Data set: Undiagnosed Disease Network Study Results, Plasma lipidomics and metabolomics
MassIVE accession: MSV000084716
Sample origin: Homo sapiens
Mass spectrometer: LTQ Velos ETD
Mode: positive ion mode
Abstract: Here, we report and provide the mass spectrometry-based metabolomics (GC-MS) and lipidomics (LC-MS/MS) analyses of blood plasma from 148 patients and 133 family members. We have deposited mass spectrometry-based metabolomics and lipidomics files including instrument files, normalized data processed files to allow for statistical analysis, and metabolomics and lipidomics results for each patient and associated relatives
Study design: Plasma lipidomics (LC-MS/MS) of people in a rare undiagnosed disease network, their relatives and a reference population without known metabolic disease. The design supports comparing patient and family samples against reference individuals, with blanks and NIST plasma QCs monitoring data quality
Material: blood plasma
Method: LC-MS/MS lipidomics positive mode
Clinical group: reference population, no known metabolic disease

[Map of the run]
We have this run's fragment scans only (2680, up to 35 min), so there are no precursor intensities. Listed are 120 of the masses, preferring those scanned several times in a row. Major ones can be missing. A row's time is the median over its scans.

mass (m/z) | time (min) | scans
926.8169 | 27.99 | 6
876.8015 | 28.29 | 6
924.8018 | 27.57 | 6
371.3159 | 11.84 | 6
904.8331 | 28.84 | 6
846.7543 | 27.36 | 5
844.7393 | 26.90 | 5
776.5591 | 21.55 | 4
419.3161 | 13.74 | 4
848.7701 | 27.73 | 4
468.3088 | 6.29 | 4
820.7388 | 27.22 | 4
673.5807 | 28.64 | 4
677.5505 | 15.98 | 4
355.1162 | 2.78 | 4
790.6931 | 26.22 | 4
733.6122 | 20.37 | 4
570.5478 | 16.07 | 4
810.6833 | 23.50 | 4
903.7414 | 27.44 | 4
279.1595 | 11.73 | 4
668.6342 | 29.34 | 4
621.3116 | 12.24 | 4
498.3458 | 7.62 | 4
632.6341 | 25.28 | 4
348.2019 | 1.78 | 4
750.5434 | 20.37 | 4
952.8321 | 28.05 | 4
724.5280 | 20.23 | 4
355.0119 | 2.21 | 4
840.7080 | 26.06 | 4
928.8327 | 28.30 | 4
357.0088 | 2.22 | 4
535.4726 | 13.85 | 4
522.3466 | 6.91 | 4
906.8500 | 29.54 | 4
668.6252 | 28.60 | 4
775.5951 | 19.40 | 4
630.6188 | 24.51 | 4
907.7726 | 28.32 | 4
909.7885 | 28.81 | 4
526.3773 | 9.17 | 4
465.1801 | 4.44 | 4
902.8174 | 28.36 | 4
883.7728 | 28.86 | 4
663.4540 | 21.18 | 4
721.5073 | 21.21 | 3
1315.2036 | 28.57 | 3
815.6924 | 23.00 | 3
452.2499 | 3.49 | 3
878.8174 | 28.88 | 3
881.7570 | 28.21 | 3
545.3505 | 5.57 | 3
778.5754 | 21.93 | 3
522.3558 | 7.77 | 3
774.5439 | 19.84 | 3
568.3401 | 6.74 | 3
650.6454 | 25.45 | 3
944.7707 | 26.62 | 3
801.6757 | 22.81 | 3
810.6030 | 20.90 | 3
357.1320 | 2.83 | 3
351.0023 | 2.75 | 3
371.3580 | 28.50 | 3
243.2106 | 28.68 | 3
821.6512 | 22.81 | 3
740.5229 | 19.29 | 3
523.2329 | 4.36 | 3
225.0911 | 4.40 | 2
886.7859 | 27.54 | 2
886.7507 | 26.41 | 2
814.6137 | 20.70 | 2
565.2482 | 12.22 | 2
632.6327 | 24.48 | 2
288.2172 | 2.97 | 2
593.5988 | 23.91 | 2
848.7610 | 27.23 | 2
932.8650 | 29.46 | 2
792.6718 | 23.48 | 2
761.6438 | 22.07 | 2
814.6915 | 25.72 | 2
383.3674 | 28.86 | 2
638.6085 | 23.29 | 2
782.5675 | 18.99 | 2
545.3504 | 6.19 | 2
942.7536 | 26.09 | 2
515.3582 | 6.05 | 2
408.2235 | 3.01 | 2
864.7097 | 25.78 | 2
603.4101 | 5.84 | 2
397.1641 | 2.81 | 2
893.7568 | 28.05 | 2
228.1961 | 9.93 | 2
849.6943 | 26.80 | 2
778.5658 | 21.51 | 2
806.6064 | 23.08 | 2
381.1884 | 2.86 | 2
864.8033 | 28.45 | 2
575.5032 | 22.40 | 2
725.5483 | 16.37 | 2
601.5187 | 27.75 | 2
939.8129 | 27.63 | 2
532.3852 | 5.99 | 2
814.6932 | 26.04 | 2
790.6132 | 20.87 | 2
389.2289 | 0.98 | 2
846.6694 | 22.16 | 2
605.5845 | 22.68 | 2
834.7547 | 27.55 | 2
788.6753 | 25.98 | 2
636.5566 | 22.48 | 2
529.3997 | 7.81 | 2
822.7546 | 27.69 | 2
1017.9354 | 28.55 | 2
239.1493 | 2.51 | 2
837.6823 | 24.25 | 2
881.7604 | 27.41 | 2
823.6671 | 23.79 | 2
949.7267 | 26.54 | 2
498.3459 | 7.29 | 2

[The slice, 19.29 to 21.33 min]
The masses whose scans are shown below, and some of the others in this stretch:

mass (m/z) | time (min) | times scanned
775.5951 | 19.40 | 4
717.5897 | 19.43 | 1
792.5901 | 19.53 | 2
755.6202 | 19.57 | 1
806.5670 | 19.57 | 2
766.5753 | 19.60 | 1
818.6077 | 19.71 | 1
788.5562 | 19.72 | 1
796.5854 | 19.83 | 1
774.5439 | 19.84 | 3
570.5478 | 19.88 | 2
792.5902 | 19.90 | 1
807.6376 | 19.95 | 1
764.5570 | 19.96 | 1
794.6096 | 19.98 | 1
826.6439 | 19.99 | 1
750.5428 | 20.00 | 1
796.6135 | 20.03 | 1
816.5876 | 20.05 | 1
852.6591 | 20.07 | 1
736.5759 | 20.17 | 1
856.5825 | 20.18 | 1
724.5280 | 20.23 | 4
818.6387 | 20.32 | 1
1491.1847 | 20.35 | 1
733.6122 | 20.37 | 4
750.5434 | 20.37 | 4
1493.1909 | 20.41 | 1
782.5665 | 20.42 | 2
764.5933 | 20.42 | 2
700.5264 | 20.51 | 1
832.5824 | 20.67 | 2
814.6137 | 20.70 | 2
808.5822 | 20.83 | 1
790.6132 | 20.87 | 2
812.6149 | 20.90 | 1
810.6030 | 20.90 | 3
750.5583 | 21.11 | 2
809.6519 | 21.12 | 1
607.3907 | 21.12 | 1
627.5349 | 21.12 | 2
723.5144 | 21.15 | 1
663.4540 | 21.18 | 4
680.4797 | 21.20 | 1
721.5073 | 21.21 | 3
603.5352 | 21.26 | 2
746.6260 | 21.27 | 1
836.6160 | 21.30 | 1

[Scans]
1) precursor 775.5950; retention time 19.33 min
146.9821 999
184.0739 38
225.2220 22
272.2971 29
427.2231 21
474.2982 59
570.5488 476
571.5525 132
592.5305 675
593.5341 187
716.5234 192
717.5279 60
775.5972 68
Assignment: Ion formula probably C42H84N2O8P+. This scan alone may not settle the call. (p = 0.79).
Annotated peaks:
775.5972 C42H84N2O8P+ (precursor)
716.5234 C39H75NO8P+ (C3H9N lost)
592.5305 C37H70NO4+
474.2982 C24H45NO6P+

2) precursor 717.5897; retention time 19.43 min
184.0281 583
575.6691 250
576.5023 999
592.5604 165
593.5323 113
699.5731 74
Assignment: Tentatively the lipid SM 35:1;O2 (C40H81N2O6P, [M+H]+). This scan alone may not settle the call. (p = 0.69).
Annotated peaks:
184.0281 C8H9O3P+•

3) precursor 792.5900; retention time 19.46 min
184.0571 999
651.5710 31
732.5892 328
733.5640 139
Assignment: Ion formula probably C46H83NO7P+. This scan alone may not settle the call.

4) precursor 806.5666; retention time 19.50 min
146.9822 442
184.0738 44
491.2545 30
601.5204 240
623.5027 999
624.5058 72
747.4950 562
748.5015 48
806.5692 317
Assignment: Ion formula probably C44H82NNaO8P+. (p = 0.74). Class: Glycerophospholipids.
Annotated peaks:
806.5692 C44H82NNaO8P+ (precursor)
747.4950 C41H73NaO8P+ (C3H9N lost)
601.5204 C39H69O4+
146.9822 C2H5NaO4P+

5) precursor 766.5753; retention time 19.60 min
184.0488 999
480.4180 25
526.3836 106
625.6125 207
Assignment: The ion is C44H81NO7P+. This scan alone may not settle the call. (p = 0.96)

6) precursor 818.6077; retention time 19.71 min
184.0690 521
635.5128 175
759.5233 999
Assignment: Ion formula probably C48H85NO7P+.

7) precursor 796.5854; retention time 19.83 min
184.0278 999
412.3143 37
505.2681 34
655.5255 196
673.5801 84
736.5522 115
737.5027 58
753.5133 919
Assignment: Ion formula probably C45H83NO8P+. (p = 0.72). Class: Glycerophospholipids.
Annotated peaks:
673.5801 C43H77O5+
655.5255 C35H76O8P+
184.0278 C8H9O3P+•

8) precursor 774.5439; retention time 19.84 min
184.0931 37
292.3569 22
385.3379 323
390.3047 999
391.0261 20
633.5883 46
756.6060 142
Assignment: Ion formula probably C45H77NO7P+. This scan alone may not settle the call. (p = 0.84)

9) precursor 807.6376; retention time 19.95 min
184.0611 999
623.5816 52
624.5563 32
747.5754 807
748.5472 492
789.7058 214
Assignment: Ion formula probably C47H88N2O6P+. This scan alone may not settle the call.

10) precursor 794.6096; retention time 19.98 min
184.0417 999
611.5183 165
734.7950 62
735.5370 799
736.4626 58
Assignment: Ion formula probably C46H85NO7P+. This scan alone may not settle the call. Some main peaks are unassigned, so the spectrum may be mixed.

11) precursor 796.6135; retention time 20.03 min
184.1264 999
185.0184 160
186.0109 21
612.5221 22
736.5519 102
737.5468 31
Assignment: Ion formula probably C46H85NO7P+. The selected precursor is its M+2 isotope peak.

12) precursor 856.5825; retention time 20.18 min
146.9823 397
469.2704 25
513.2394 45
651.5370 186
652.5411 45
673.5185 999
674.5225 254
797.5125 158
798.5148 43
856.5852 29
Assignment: Tentatively the lipid PC 40:6 (C48H84NO8P, [M+Na]+). (p = 0.61).
Annotated peaks:
856.5852 C48H84NNaO8P+ (precursor)
797.5125 C45H75NaO8P+ (C3H9N lost)
651.5370 C43H71O4+
513.2394 C27H39NaO6P+
146.9823 C2H5NaO4P+

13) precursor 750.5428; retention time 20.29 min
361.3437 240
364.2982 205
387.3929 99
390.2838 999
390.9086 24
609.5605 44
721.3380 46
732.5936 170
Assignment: Ion formula probably C43H77NO7P+.

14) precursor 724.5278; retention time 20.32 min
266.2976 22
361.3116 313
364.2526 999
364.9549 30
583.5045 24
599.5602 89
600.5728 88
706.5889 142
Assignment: Ion formula probably C41H75NO7P+. (p = 0.71). Class: Glycerophospholipids.
Annotated peaks:
600.5728 C40H74NO2+
361.3116 C24H41O2+

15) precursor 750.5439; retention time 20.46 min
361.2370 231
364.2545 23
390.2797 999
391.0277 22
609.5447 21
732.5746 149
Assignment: Ion formula probably C43H77NO7P+. (p = 0.85). Class: Glycerophospholipids.
Annotated peaks:
390.2797 C27H36NO+
361.2370 C22H33O4+

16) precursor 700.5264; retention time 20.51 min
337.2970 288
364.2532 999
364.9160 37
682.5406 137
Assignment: Ion formula probably C39H75NO7P+. This scan alone may not settle the call. (p = 0.80)

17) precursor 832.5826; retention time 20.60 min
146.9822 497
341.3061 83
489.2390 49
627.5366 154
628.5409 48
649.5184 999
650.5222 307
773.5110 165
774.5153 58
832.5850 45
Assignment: Ion formula probably C46H84NNaO8P+. (p = 0.77). Class: Glycerophospholipids.
Annotated peaks:
832.5850 C46H84NNaO8P+ (precursor)
773.5110 C43H75NaO8P+ (C3H9N lost)
627.5366 C41H71O4+
489.2390 C25H39NaO6P+
341.3061 C21H41O3+
146.9822 C2H5NaO4P+

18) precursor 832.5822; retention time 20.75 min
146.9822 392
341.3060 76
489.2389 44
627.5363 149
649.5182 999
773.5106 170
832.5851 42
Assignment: Tentatively the lipid PC 38:4 (C46H84NO8P, [M+Na]+). (p = 0.50).
Annotated peaks:
832.5851 C46H84NNaO8P+ (precursor)
773.5106 C43H75NaO8P+ (C3H9N lost)
627.5363 C41H71O4+
489.2389 C25H39NaO6P+
341.3060 C21H41O3+
146.9822 C2H5NaO4P+

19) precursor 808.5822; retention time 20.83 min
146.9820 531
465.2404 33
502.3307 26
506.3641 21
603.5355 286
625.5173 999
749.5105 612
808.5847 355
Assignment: Ion formula probably C44H84NNaO8P+. (p = 0.64). Class: Glycerophospholipids.
Annotated peaks:
808.5847 C44H84NNaO8P+ (precursor)
749.5105 C41H75NaO8P+ (C3H9N lost)
146.9820 C2H5NaO4P+

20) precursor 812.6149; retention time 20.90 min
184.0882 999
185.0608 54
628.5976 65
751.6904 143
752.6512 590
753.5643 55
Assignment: Probably PC 38:3, C46H86NO8P, as [M+H]+. This scan alone may not settle the call. (p = 0.88).
Annotated peaks:
185.0608 C12H9O2+

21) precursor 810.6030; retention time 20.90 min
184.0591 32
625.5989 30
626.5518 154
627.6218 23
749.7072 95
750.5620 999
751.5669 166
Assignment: The ion is C46H85NO8P+.

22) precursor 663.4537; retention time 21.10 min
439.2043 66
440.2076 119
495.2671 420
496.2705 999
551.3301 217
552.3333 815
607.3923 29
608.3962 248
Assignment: Likely Tris(2,4-di-tert-butylphenyl)phosphate, CC(C)(C)c1ccc(OP(=O)(Oc2ccc(C(C)(C)C)cc2C(C)(C)C)Oc2ccc(C(C)(C)C)cc2C(C)(C)C)c(C(C)(C)C)c1 (C42H63O4P, [M+H]+).

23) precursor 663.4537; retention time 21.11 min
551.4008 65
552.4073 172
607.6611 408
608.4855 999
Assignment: The ion is C42H64O4P+. This scan alone may not settle the call.

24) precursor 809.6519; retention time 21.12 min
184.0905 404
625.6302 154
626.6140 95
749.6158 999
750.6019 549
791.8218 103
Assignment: Ion formula probably C47H90N2O6P+. This scan alone may not settle the call.

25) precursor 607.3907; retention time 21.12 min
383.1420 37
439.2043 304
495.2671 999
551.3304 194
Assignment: Ion C38H56O4P+, likely [M+H]+ of C38H55O4P; structure open. (p = 0.88).
Candidates for C38H55O4P [M+H]+, with the chance of each:
0.16 CC(C)(C)c1ccc(OP(=O)(Oc2ccc(C(C)(C)C)cc2C(C)(C)C)Oc2ccc(C(C)(C)C)cc2C(C)(C)C)cc1 (in silico)
0.04 (2-tert-butylphenyl) bis(2,4-ditert-butylphenyl) phosphate, CC(C)(C)c1ccc(OP(=O)(Oc2ccccc2C(C)(C)C)Oc2ccc(C(C)(C)C)cc2C(C)(C)C)c(C(C)(C)C)c1
0.80 other
Annotated peaks:
551.3304 C34H48O4P+ (C4H8 lost)
495.2671 C30H40O4P+
439.2043 C26H32O4P+

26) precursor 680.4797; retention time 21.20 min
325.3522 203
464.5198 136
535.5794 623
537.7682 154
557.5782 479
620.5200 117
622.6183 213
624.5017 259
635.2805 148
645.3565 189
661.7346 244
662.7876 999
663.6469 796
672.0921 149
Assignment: Ion formula probably C42H67NO4P+. Another ion of the same compound would help confirm this. Some main peaks are unassigned, so the spectrum may be mixed.

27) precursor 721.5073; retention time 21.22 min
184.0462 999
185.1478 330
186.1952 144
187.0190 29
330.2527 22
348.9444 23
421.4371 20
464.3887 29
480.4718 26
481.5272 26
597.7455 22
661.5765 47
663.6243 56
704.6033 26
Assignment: Ion formula probably C38H73O12+. This scan alone may not settle the call. Some main peaks are unassigned, so the spectrum may be mixed.

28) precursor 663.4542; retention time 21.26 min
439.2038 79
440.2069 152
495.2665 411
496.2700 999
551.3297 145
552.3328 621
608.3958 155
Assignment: Likely Tris(2,4-di-tert-butylphenyl)phosphate, CC(C)(C)c1ccc(OP(=O)(Oc2ccc(C(C)(C)C)cc2C(C)(C)C)Oc2ccc(C(C)(C)C)cc2C(C)(C)C)c(C(C)(C)C)c1 (C42H63O4P, [M+H]+).

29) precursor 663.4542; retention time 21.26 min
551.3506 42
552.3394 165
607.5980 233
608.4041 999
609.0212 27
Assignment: The ion is C42H64O4P+. This scan alone may not settle the call.

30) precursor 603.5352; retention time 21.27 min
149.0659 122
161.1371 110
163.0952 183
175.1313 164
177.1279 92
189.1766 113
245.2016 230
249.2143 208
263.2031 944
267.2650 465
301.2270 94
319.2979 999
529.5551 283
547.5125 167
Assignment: Ion formula probably C39H71O4+.

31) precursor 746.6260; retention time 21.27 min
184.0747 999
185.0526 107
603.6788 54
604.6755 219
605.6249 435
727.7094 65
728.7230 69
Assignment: Ion formula probably C42H86N2O6P+. The selected precursor is its M+1 isotope peak.

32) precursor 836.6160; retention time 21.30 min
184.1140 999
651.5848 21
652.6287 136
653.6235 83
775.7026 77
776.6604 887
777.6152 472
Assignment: Ion formula probably C48H87NO8P+. Some main peaks are unassigned, so the spectrum may be mixed.

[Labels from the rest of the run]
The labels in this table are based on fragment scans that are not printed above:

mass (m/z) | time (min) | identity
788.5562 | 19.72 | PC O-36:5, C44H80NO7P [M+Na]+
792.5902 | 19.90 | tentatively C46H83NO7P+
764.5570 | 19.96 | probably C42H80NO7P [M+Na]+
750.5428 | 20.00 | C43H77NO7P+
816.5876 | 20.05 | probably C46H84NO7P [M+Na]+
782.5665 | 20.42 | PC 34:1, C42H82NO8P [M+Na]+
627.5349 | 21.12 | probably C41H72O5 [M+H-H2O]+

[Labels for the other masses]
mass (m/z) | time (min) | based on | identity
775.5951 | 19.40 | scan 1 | tentatively C42H84N2O8P+
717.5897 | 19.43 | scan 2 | tentatively SM 35:1;O2, C40H81N2O6P [M+H]+
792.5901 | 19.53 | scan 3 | tentatively C46H83NO7P+
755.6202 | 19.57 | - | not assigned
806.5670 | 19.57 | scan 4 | tentatively C44H82NNaO8P+
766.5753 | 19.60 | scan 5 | probably C44H81NO7P+
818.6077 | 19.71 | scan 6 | tentatively C48H85NO7P+
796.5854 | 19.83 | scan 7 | tentatively C45H83NO8P+
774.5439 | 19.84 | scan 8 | tentatively C45H77NO7P+
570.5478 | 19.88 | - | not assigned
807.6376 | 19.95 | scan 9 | tentatively C47H88N2O6P+
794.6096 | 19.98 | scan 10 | tentatively C46H85NO7P+ (the spectrum may be mixed)
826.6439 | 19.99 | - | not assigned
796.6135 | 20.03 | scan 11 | perhaps an isotope peak of C46H85NO7P+
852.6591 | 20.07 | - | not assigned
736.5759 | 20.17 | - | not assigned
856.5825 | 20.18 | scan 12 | tentatively PC 40:6, C48H84NO8P [M+Na]+
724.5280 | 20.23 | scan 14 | tentatively C41H75NO7P+
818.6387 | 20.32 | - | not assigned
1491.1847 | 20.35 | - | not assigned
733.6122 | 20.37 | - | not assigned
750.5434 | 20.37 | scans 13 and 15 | tentatively C43H77NO7P+
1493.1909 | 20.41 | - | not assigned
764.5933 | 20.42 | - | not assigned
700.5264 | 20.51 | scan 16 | tentatively C39H75NO7P+
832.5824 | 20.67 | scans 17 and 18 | tentatively PC 38:4, C46H84NO8P [M+Na]+
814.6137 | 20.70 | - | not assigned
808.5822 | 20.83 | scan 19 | tentatively C44H84NNaO8P+
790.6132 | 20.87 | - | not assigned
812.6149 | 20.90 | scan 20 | likely PC 38:3, C46H86NO8P [M+H]+
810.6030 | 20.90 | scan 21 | probably C46H85NO8P+
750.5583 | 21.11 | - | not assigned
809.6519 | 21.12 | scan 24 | tentatively C47H90N2O6P+
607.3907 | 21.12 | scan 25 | probably C38H55O4P [M+H]+
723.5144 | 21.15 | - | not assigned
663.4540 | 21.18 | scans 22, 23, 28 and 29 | likely Tris(2,4-di-tert-butylphenyl)phosphate, C42H63O4P [M+H]+, usually a lab contaminant
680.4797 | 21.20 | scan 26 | tentatively C42H67NO4P+ (the spectrum may be mixed)
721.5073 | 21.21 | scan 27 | tentatively C38H73O12+ (the spectrum may be mixed)
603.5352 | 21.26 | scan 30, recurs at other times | tentatively C39H71O4+ (perhaps background, or a peak's tail)
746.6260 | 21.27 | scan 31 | perhaps an isotope peak of C42H86N2O6P+
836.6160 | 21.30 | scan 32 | tentatively C48H87NO8P+ (the spectrum may be mixed)